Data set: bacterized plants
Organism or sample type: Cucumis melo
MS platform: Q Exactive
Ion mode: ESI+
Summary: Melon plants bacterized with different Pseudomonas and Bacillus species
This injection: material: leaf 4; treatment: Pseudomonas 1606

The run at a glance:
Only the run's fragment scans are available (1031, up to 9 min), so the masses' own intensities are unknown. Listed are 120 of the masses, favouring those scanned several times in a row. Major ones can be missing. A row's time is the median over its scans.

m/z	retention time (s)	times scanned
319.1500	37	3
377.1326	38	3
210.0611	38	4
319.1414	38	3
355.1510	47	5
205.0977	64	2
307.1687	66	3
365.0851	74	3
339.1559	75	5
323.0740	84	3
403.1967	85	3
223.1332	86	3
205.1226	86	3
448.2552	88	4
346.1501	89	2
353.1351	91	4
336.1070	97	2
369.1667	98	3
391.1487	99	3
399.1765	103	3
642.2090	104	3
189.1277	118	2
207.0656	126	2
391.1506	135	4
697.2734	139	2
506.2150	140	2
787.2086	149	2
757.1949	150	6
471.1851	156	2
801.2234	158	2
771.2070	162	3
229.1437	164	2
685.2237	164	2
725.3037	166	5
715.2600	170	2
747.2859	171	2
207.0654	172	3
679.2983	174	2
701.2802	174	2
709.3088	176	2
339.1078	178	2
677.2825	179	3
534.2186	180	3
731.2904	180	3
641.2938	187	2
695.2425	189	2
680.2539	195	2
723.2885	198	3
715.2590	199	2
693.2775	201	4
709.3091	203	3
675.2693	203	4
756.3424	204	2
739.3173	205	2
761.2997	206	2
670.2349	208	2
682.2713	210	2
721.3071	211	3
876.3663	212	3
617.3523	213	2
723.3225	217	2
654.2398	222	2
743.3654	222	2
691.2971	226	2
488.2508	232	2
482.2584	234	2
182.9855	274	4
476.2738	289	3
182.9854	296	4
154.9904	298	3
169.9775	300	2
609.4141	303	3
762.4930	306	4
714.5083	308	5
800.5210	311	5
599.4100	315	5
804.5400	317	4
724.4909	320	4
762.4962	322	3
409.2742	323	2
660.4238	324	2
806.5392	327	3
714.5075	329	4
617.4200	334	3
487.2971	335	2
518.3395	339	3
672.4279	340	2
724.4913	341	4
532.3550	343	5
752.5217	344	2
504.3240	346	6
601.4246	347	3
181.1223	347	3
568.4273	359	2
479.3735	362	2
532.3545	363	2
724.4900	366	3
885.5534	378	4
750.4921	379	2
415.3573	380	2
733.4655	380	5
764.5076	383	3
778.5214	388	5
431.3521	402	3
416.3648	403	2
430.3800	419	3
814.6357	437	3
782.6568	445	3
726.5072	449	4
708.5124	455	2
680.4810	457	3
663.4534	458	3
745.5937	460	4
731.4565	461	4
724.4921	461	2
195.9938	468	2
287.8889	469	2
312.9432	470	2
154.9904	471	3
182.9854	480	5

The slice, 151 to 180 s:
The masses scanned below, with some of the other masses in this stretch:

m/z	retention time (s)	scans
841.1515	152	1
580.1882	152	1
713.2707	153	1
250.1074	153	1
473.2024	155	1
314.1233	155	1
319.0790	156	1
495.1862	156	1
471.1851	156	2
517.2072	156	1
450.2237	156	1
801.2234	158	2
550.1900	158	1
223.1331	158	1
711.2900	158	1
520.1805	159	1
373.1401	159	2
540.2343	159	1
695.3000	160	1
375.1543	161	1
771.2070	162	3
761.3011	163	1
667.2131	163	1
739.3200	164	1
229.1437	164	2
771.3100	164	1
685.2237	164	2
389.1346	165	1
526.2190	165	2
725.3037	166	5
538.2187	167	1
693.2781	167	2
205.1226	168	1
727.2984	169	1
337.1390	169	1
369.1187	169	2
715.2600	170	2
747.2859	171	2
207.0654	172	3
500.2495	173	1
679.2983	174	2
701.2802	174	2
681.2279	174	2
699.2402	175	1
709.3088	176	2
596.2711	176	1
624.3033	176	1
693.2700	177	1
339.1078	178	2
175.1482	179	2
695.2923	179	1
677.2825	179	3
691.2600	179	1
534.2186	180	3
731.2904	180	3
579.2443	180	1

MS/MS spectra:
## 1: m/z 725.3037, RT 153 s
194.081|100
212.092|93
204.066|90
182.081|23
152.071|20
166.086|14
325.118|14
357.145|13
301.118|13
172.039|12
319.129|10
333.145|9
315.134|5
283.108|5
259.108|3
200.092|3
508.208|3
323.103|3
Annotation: Low-mass fragments fit 152.071 C8H10NO2+. Formula candidates: C36H45N4O12+, score 0.10. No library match.

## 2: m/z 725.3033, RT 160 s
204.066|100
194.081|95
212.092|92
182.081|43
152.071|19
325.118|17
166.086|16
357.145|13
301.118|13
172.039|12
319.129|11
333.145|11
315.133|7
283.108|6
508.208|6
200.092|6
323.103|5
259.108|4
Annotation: Low-mass fragments fit 152.071 C8H10NO2+. Formula candidates: C36H45N4O12+, score 0.10. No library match.

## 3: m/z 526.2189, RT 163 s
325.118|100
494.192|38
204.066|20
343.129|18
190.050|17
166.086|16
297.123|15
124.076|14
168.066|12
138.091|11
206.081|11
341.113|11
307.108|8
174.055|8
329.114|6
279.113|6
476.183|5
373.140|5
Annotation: C27H32N3O8+; most likely C27H31N3O8 as [M+H]+. No structure assigned. (p = 0.80).
Peak formulas, by exact mass:
- 494.192 = C26H28N3O7+ (loss of CH4O)
- 476.183 = C26H26N3O6+
- 373.140 = C19H21N2O6+ (loss of C8H11NO2)
- 343.129 = C18H19N2O5+ (loss of C9H13NO3)
- 341.113 = C18H17N2O5+ (loss of C9H15NO3)
- 329.114 = C17H17N2O5+ (loss of C10H15NO3)
- 325.118 = C18H17N2O4+
- 307.108 = C18H15N2O3+
- 297.123 = C17H17N2O3+
- 279.113 = C17H15N2O2+
- 206.081 = C11H12NO3+
- 204.066 = C11H10NO3+
- 190.050 = C10H8NO3+
- 174.055 = C10H8NO2+
- 168.066 = C8H10NO3+
- 166.086 = C9H12NO2+
- 138.091 = C8H12NO+
- 124.076 = C7H10NO+

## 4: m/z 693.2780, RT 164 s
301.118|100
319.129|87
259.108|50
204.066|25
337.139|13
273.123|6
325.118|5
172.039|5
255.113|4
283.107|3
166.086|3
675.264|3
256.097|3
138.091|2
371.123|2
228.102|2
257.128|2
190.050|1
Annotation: Best ion formula, uncertain: C35H41N4O11+. (p = 0.71).
Peak formulas, by exact mass:
- 337.139 = C16H21N2O6+
- 325.118 = C18H17N2O4+
- 319.129 = C16H19N2O5+
- 301.118 = C16H17N2O4+
- 273.123 = C15H17N2O3+
- 259.108 = C14H15N2O3+
- 255.113 = C15H15N2O2+
- 204.066 = C11H10NO3+
- 172.039 = C10H6NO2+

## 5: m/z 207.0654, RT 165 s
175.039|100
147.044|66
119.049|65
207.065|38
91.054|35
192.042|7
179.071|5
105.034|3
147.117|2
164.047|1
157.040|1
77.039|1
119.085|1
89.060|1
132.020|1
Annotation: The ion is C11H11O4+. (p = 1.00). Likely class: Cinnamic acids and derivatives.
Peak formulas, by exact mass:
- 207.065 = C11H11O4+ precursor
- 179.071 = C10H11O3+ (loss of CO)
- 175.039 = C10H7O3+ (loss of CH4O)
- 147.044 = C9H7O2+ (loss of C2H4O2)
- 119.049 = C8H7O+ (loss of C3H4O3)
- 91.054 = C7H7+ (loss of C4H4O4)

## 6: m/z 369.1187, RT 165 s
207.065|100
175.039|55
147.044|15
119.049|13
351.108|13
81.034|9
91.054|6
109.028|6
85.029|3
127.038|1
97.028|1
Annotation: The ion is C17H21O9+. (p = 1.00). Likely class: Cinnamic acids and derivatives.
Peak formulas, by exact mass:
- 351.108 = C17H19O8+ (loss of H2O)
- 207.065 = C11H11O4+ (loss of C6H10O5)
- 175.039 = C10H7O3+ (loss of C7H14O6)
- 147.044 = C9H7O2+
- 119.049 = C8H7O+
- 109.028 = C6H5O2+
- 91.054 = C7H7+
- 81.034 = C5H5O+

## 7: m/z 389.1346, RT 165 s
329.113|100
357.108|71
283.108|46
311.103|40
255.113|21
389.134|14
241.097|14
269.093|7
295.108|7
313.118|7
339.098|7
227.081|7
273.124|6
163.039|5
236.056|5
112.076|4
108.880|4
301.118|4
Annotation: C19H21N2O7+; most likely C19H20N2O7 as [M+H]+. No structure assigned. (p = 0.81).
Peak formulas, by exact mass:
- 389.134 = C19H21N2O7+ precursor
- 357.108 = C18H17N2O6+ (loss of CH4O)
- 339.098 = C18H15N2O5+
- 329.113 = C17H17N2O5+ (loss of C2H4O2)
- 313.118 = C17H17N2O4+ (loss of C2H4O3)
- 311.103 = C17H15N2O4+ (loss of C2H6O3)
- 295.108 = C17H15N2O3+ (loss of C2H6O4)
- 283.108 = C16H15N2O3+ (loss of C3H6O4)
- 273.124 = C15H17N2O3+ (loss of C4H4O4)
- 269.093 = C15H13N2O3+ (loss of C4H8O4)
- 255.113 = C15H15N2O2+ (loss of C4H6O5)
- 241.097 = C14H13N2O2+ (loss of C5H8O5)
- 236.056 = C11H10NO5+ (loss of C8H11NO2)
- 227.081 = C13H11N2O2+ (loss of C6H10O5)
- 163.039 = C9H7O3+
- 112.076 = C6H10NO+

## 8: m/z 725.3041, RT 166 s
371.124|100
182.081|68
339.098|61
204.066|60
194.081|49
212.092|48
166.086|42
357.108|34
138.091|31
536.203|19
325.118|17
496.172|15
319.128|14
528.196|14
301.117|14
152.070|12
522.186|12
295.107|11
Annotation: Low-mass fragments fit 152.070 C8H10NO2+, 138.091 C8H12NO+. Formula candidates: C36H45N4O12+, score 0.09. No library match.

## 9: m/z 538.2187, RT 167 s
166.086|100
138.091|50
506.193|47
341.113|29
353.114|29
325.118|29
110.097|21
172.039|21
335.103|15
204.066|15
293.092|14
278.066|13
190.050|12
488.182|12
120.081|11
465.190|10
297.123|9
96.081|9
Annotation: C28H32N3O8+; most likely C28H31N3O8 as [M+H]+. No structure assigned. (p = 0.82).
Peak formulas, by exact mass:
- 506.193 = C27H28N3O7+ (loss of CH4O)
- 488.182 = C27H26N3O6+
- 465.190 = C27H29O7+ (loss of CH3N3O)
- 353.114 = C19H17N2O5+ (loss of C9H15NO3)
- 341.113 = C18H17N2O5+ (loss of C10H15NO3)
- 335.103 = C19H15N2O4+
- 325.118 = C18H17N2O4+
- 297.123 = C17H17N2O3+
- 293.092 = C17H13N2O3+
- 278.066 = C13H12NO6+
- 204.066 = C11H10NO3+
- 190.050 = C10H8NO3+
- 172.039 = C10H6NO2+
- 166.086 = C9H12NO2+
- 138.091 = C8H12NO+
- 120.081 = C8H10N+
- 110.097 = C7H12N+
- 96.081 = C6H10N+

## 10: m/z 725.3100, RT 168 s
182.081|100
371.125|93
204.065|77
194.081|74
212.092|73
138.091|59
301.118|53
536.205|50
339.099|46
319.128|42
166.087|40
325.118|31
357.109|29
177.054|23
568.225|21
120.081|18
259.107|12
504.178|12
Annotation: Low-mass fragments fit 166.087 C9H12NO2+, 138.091 C8H12NO+, 120.081 C8H10N+. Often a marker: 120.081 (phenylalanine immonium); isomers are possible. Formula candidates: C29H49N4O17+, score 0.33. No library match.

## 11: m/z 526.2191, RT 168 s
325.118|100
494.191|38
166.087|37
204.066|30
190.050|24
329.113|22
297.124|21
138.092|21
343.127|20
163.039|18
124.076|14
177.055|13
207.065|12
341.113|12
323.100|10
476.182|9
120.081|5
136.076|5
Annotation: C27H32N3O8+; most likely C27H31N3O8 as [M+H]+. No structure assigned. (p = 0.83). Likely class: Tetrapyrroles and derivatives.
Peak formulas, by exact mass:
- 494.191 = C26H28N3O7+ (loss of CH4O)
- 476.182 = C26H26N3O6+
- 343.127 = C15H21NO8+•
- 341.113 = C18H17N2O5+ (loss of C9H15NO3)
- 329.113 = C17H17N2O5+ (loss of C10H15NO3)
- 325.118 = C18H17N2O4+
- 297.124 = C17H17N2O3+
- 207.065 = C11H11O4+
- 204.066 = C11H10NO3+
- 190.050 = C10H8NO3+
- 177.055 = C10H9O3+
- 166.087 = C9H12NO2+
- 163.039 = C9H7O3+
- 138.092 = C8H12NO+
- 136.076 = C8H10NO+
- 124.076 = C7H10NO+
- 120.081 = C8H10N+

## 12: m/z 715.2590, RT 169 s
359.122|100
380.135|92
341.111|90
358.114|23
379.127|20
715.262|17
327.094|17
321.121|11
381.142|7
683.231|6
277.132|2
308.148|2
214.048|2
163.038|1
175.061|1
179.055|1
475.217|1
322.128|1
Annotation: Best ion formula, uncertain: C35H40N4NaO11+. (p = 0.57).
Peak formulas, by exact mass:
- 715.262 = C35H40N4NaO11+ precursor
- 683.231 = C34H36N4NaO10+ (loss of CH4O)
- 381.142 = C19H22N2NaO5+
- 380.135 = C18H22NO8+
- 379.127 = C19H20N2NaO5+
- 359.122 = C16H20N2NaO6+
- 358.114 = C15H20NO9+
- 341.111 = C16H18N2NaO5+
- 327.094 = C12H15N4O7+

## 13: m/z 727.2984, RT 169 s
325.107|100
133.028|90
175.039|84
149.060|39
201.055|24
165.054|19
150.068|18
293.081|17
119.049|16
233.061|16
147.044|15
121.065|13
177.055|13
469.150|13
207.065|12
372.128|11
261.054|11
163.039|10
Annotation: Low-mass fragments fit 121.065 C8H9O+. Formula candidates: C39H43N4O10+, score 0.16. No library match.

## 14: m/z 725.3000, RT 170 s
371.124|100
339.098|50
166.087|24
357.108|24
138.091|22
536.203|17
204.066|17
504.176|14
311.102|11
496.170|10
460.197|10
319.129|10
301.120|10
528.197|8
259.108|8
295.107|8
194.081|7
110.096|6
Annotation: Low-mass fragments fit 138.091 C8H12NO+, 110.096 C7H12N+. No formula scored well. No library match.

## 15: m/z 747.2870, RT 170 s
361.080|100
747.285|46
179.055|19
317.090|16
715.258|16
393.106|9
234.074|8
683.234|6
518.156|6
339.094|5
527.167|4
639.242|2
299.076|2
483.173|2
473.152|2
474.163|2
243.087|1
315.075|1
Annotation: Best ion formula, uncertain: C36H44N4NaO12+. Another ion of the same compound would help confirm this. (p = 0.57).
Peak formulas, by exact mass:
- 747.285 = C36H44N4NaO12+ precursor
- 715.258 = C35H40N4NaO11+ (loss of CH4O)
- 361.080 = C18H14N2NaO5+
- 317.090 = C17H14N2NaO3+
- 234.074 = C10H13NNaO4+
- 179.055 = C6H11O6+

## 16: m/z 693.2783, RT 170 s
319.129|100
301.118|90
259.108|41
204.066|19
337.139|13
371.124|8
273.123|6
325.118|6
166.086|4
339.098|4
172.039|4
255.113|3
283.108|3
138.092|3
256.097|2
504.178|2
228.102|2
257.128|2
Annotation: C35H41N4O11+; most likely C35H40N4O11 as [M+H]+. No structure assigned. (p = 0.71).
Peak formulas, by exact mass:
- 371.124 = C19H19N2O6+
- 337.139 = C16H21N2O6+
- 325.118 = C18H17N2O4+
- 319.129 = C16H19N2O5+
- 301.118 = C16H17N2O4+
- 273.123 = C15H17N2O3+
- 259.108 = C14H15N2O3+
- 204.066 = C11H10NO3+

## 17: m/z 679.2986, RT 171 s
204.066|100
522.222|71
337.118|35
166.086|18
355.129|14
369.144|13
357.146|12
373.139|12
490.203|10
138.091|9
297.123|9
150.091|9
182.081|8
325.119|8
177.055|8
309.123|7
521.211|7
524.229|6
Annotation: C35H43N4O10+; most likely C35H42N4O10 as [M+H]+. No structure assigned. (p = 0.89). Likely class: Tetrapyrroles and derivatives.
Peak formulas, by exact mass:
- 522.222 = C28H32N3O7+ (loss of C7H11NO3)
- 521.211 = C25H33N2O10+ (loss of C10H10N2)
- 490.203 = C32H28NO4+
- 373.139 = C19H21N2O6+
- 369.144 = C20H21N2O5+
- 357.146 = C22H19N3O2+•
- 355.129 = C19H19N2O5+
- 337.118 = C19H17N2O4+
- 325.119 = C18H17N2O4+
- 309.123 = C18H17N2O3+
- 297.123 = C17H17N2O3+
- 204.066 = C11H10NO3+
- 182.081 = C9H12NO3+
- 177.055 = C10H9O3+
- 166.086 = C9H12NO2+
- 150.091 = C9H12NO+
- 138.091 = C8H12NO+
Possible structures for C35H42N4O10 [M+H]+ (probability):
- 0.48 Hv-NCC-1, COC(=O)C1C(=O)c2c([nH]c(Cc3[nH]c(C=O)c(C)c3CCO)c2C)C1c1[nH]c(CC2NC(=O)C(C(O)CO)=C2C)c(C)c1CCC(=O)O
- 0.52 not listed

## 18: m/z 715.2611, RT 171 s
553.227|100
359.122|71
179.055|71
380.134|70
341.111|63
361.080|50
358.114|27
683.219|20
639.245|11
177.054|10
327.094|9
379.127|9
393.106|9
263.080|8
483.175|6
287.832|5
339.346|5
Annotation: Appears at about the same time as scan 16, and together they fit one molecule, C35H40N4O11, as [M+H]+ there and [M+Na]+ here. That would make the ion C35H40N4NaO11+.
Peak formulas, by exact mass:
- 553.227 = C26H34N4NaO8+ (loss of C9H6O3)
- 380.134 = C18H22NO8+
- 379.127 = C19H20N2NaO5+
- 361.080 = C18H14N2NaO5+
- 359.122 = C16H20N2NaO6+
- 358.114 = C15H20NO9+
- 341.111 = C16H18N2NaO5+
- 263.080 = C14H12N2NaO2+
- 179.055 = C6H11O6+
- 177.054 = C10H9O3+

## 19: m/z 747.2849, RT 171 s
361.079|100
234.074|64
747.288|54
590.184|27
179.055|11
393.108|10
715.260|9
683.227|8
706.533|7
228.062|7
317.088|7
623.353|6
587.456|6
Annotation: Best ion formula, uncertain: C36H44N4NaO12+. Another ion of the same compound would help confirm this. (p = 0.79).
Peak formulas, by exact mass:
- 747.288 = C36H44N4NaO12+ precursor
- 715.260 = C35H40N4NaO11+ (loss of CH4O)
- 393.108 = C21H17N2O6+
- 317.088 = C14H13N4O5+
- 234.074 = C10H13NNaO4+
- 228.062 = C8H10N3O5+

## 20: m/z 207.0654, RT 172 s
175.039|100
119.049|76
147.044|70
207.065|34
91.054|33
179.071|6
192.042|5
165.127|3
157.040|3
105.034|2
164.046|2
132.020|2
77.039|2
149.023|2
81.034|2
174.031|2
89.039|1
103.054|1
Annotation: The ion is C11H11O4+. (p = 1.00). Likely class: Cinnamic acids and derivatives.
Peak formulas, by exact mass:
- 207.065 = C11H11O4+ precursor
- 179.071 = C10H11O3+ (loss of CO)
- 175.039 = C10H7O3+ (loss of CH4O)
- 147.044 = C9H7O2+ (loss of C2H4O2)
- 119.049 = C8H7O+ (loss of C3H4O3)
- 91.054 = C7H7+ (loss of C4H4O4)

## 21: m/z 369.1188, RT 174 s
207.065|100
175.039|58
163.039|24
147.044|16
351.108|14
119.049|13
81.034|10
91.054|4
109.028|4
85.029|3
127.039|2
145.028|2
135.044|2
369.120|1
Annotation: The ion is C17H21O9+. (p = 1.00). Likely class: Cinnamic acids and derivatives.
Peak formulas, by exact mass:
- 369.120 = C17H21O9+ precursor
- 351.108 = C17H19O8+ (loss of H2O)
- 207.065 = C11H11O4+ (loss of C6H10O5)
- 175.039 = C10H7O3+ (loss of C7H14O6)
- 163.039 = C9H7O3+
- 147.044 = C9H7O2+
- 119.049 = C8H7O+
- 109.028 = C6H5O2+
- 91.054 = C7H7+
- 81.034 = C5H5O+

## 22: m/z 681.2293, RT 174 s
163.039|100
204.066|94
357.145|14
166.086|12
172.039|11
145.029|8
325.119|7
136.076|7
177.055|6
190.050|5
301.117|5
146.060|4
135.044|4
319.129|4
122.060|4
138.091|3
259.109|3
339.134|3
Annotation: Best ion formula, uncertain: C34H37N2O13+. (p = 0.51).
Peak formulas, by exact mass:
- 357.145 = C19H21N2O5+
- 325.119 = C18H17N2O4+
- 204.066 = C11H10NO3+
- 190.050 = C10H8NO3+
- 177.055 = C10H9O3+
- 172.039 = C10H6NO2+
- 166.086 = C9H12NO2+
- 163.039 = C9H7O3+
- 146.060 = C9H8NO+
- 145.029 = C9H5O2+
- 136.076 = C8H10NO+
- 135.044 = C8H7O2+

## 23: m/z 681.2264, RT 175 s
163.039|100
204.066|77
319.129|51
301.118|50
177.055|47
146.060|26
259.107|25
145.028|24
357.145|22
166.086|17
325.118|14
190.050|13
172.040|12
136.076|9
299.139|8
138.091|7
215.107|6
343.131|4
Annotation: Best ion formula, uncertain: C34H37N2O13+. (p = 0.51).
Peak formulas, by exact mass:
- 357.145 = C19H21N2O5+
- 325.118 = C18H17N2O4+
- 319.129 = C16H19N2O5+
- 301.118 = C16H17N2O4+
- 299.139 = C17H19N2O3+
- 259.107 = C14H15N2O3+
- 215.107 = C14H15O2+
- 204.066 = C11H10NO3+
- 190.050 = C10H8NO3+
- 177.055 = C10H9O3+
- 172.040 = C10H6NO2+
- 166.086 = C9H12NO2+
- 163.039 = C9H7O3+
- 146.060 = C9H8NO+
- 145.028 = C9H5O2+
- 138.091 = C8H12NO+
- 136.076 = C8H10NO+

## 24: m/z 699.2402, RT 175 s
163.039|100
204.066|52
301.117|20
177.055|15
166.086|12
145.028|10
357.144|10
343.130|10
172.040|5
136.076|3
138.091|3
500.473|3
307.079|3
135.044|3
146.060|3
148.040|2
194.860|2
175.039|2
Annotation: Formula candidates: C34H39N2O14+, score 0.22. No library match.

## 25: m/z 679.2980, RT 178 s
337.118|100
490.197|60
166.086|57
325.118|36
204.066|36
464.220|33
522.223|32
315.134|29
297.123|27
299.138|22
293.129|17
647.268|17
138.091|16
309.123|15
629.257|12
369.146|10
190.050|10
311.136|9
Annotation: [M+H]+ of C35H42N4O10; best candidate, uncertain: Hv-NCC-1, COC(=O)C1C(=O)c2c([nH]c(Cc3[nH]c(C=O)c(C)c3CCO)c2C)C1c1[nH]c(CC2NC(=O)C(C(O)CO)=C2C)c(C)c1CCC(=O)O. (p = 0.54). Likely class: Tetrapyrroles and derivatives.
Peak formulas, by exact mass:
- 522.223 = C28H32N3O7+ (loss of C7H11NO3)
- 490.197 = C27H28N3O6+ (loss of C8H15NO4)
- 369.146 = C23H19N3O2+•
- 337.118 = C19H17N2O4+
- 325.118 = C18H17N2O4+
- 315.134 = C17H19N2O4+
- 311.136 = C13H19N4O5+
- 309.123 = C18H17N2O3+
- 299.138 = C17H19N2O3+
- 297.123 = C17H17N2O3+
- 293.129 = C18H17N2O2+
- 204.066 = C11H10NO3+
- 190.050 = C10H8NO3+
- 166.086 = C9H12NO2+
- 138.091 = C8H12NO+
Possible structures for C35H42N4O10 [M+H]+ (probability):
- 0.54 Hv-NCC-1, COC(=O)C1C(=O)c2c([nH]c(Cc3[nH]c(C=O)c(C)c3CCO)c2C)C1c1[nH]c(CC2NC(=O)C(C(O)CO)=C2C)c(C)c1CCC(=O)O
- 0.46 not listed

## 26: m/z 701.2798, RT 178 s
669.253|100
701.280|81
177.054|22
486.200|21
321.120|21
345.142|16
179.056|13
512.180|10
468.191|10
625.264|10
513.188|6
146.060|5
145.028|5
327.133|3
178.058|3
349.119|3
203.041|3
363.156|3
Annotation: Comes out with scan 25, and together they fit one molecule, C35H42N4O10, as [M+H]+ there and [M+Na]+ here. So this ion is probably C35H42N4NaO10+.
Peak formulas, by exact mass:
- 701.280 = C35H42N4NaO10+ precursor
- 669.253 = C34H38N4NaO9+ (loss of CH4O)
- 486.200 = C26H29N3NaO5+
- 177.054 = C10H9O3+
- 146.060 = C9H8NO+
- 145.028 = C9H5O2+
Possible structures for C35H42N4O10 [M+Na]+ (probability):
- 0.40 Hv-NCC-1, COC(=O)C1C(=O)c2c([nH]c(Cc3[nH]c(C=O)c(C)c3CCO)c2C)C1c1[nH]c(CC2NC(=O)C(C(O)CO)=C2C)c(C)c1CCC(=O)O
- 0.60 not listed

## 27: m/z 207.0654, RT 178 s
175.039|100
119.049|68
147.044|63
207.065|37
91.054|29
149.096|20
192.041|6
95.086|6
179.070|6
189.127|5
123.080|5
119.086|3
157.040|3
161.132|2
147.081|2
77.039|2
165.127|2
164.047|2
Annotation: The ion is C11H11O4+. (p = 1.00). Likely class: Cinnamic acids and derivatives.
Peak formulas, by exact mass:
- 207.065 = C11H11O4+ precursor
- 179.070 = C10H11O3+ (loss of CO)
- 175.039 = C10H7O3+ (loss of CH4O)
- 147.044 = C9H7O2+ (loss of C2H4O2)
- 123.080 = C8H11O+ (loss of C3O3)
- 119.049 = C8H7O+ (loss of C3H4O3)
- 91.054 = C7H7+ (loss of C4H4O4)

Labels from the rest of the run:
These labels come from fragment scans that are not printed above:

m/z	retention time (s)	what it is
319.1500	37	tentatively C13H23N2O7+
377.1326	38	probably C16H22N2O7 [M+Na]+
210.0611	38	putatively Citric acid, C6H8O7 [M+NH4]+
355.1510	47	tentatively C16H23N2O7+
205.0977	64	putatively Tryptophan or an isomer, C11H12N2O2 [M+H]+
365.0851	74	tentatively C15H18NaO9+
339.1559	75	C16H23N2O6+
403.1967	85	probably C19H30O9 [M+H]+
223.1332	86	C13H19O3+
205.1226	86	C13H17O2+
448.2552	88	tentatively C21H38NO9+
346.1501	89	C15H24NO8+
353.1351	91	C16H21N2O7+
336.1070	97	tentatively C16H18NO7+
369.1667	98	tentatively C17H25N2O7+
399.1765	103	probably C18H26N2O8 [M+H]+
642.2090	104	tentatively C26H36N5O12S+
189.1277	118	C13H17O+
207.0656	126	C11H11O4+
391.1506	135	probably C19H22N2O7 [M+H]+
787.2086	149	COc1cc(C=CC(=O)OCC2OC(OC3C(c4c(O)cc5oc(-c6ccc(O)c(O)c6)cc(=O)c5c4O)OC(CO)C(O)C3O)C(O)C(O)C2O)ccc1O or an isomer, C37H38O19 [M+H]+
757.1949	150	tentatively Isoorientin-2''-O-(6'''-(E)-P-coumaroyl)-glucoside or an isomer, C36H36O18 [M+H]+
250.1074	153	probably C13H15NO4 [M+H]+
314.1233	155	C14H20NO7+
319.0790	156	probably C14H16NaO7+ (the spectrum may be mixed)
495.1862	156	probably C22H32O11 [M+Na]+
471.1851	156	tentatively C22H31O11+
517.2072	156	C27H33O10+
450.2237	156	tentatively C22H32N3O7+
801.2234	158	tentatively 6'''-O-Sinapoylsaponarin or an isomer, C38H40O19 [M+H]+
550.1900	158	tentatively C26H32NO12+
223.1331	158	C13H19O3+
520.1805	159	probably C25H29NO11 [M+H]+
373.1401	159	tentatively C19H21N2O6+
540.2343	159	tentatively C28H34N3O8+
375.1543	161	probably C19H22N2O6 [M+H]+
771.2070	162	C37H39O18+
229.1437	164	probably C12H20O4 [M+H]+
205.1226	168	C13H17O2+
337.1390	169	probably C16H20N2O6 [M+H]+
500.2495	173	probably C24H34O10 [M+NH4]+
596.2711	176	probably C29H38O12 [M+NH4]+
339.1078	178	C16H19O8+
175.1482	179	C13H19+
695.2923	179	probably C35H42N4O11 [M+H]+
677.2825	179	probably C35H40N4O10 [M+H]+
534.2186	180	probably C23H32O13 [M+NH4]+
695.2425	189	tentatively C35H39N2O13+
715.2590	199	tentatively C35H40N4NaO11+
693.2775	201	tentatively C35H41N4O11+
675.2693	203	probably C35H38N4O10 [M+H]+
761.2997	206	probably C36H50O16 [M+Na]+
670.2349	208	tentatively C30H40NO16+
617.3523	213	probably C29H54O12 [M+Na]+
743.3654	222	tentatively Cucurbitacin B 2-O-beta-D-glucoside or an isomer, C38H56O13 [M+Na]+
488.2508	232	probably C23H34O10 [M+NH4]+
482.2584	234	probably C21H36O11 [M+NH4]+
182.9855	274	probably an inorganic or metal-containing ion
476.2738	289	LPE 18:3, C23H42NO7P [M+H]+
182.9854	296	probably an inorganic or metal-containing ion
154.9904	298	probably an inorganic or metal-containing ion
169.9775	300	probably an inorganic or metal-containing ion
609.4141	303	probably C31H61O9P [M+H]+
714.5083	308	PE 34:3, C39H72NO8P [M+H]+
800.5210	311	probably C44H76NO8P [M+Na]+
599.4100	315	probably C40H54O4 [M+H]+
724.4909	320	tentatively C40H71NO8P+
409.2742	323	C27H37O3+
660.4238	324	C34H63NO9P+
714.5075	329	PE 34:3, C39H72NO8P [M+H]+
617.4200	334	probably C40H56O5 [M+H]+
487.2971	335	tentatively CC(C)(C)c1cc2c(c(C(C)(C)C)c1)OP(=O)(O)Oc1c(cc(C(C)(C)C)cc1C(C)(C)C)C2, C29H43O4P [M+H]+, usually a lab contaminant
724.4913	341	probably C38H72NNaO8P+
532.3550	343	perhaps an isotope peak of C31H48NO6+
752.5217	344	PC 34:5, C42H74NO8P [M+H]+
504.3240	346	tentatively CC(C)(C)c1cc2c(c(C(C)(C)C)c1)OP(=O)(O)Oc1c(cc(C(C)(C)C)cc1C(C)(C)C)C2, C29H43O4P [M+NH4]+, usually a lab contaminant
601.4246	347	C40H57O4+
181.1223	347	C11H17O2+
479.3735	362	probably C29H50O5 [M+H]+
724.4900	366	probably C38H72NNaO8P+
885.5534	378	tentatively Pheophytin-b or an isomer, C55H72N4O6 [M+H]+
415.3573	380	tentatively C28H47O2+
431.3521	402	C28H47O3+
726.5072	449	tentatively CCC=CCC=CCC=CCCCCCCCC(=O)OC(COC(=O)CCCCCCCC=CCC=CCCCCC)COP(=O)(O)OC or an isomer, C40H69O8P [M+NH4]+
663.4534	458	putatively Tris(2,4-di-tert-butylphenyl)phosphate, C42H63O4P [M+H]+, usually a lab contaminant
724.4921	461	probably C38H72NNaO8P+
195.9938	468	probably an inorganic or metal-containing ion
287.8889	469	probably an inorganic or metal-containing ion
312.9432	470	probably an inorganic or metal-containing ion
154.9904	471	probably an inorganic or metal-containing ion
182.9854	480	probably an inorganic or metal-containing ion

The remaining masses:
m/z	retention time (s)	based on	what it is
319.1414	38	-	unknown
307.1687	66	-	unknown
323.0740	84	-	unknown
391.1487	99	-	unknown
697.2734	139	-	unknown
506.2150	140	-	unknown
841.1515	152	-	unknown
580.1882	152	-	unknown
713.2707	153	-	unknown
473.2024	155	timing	probably [M+H]+ of the molecule that gives 495.1862 (C22H32O11)
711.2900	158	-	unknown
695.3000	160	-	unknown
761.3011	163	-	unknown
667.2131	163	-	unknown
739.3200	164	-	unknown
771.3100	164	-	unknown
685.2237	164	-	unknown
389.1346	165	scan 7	probably C19H20N2O7 [M+H]+
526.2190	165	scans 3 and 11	probably C27H31N3O8 [M+H]+
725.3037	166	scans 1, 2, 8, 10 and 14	unknown
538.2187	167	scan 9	probably C28H31N3O8 [M+H]+
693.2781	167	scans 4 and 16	probably C35H40N4O11 [M+H]+
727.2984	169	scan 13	unknown
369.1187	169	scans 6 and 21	C17H21O9+
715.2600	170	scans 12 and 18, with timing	probably [M+Na]+ of the molecule that gives 693.2781 (C35H40N4O11)
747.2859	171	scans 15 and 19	tentatively C36H44N4NaO12+
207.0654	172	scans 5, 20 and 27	C11H11O4+
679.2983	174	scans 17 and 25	tentatively Hv-NCC-1, C35H42N4O10 [M+H]+
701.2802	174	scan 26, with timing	probably [M+Na]+ of the molecule that gives 679.2983 (tentatively Hv-NCC-1)
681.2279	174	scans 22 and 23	tentatively C34H37N2O13+
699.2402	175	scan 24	unknown
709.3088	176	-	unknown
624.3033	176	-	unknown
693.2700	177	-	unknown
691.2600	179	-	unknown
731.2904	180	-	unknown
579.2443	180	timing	probably [M+H]+ of the molecule that gives 596.2711 (C29H38O12)
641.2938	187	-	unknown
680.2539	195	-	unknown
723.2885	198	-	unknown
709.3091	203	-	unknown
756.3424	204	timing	probably [M+NH4]+ of the molecule that gives 761.2997 (C36H50O16)
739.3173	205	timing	probably [M+H]+ of the molecule that gives 761.2997 (C36H50O16)
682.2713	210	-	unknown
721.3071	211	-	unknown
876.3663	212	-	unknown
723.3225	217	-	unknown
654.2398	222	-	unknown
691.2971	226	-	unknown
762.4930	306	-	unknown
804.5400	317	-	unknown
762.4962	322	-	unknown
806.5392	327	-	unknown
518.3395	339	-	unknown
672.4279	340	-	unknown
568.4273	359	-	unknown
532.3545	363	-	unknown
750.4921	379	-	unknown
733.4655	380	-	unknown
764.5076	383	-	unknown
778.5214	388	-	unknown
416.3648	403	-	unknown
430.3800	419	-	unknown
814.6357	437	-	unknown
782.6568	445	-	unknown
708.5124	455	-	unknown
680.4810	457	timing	probably [M+NH4]+ of the molecule that gives 663.4534 (putatively Tris(2,4-di-tert-butylphenyl)phosphate), usually a lab contaminant
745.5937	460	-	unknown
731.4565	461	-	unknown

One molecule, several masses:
- At 156 s, 2 masses probably come from one molecule, C22H32O11: 495.1862 [M+Na]+ and 473.2024 [M+H]+.
- At 167 s, 2 masses probably come from one molecule, C35H40N4O11: 693.2781 [M+H]+ and 715.2600 [M+Na]+.
- At 174 s, 2 masses probably come from one molecule, tentatively Hv-NCC-1 (C35H42N4O10): 679.2983 [M+H]+ and 701.2802 [M+Na]+.
- At 176 s, 2 masses probably come from one molecule, C29H38O12: 596.2711 [M+NH4]+ and 579.2443 [M+H]+.
- At 206 s, 3 masses probably come from one molecule, C36H50O16: 761.2997 [M+Na]+, 739.3173 [M+H]+ and 756.3424 [M+NH4]+.
- At 458 s, 2 masses probably come from one molecule, putatively Tris(2,4-di-tert-butylphenyl)phosphate (C42H63O4P), usually a lab contaminant: 663.4534 [M+H]+ and 680.4810 [M+NH4]+.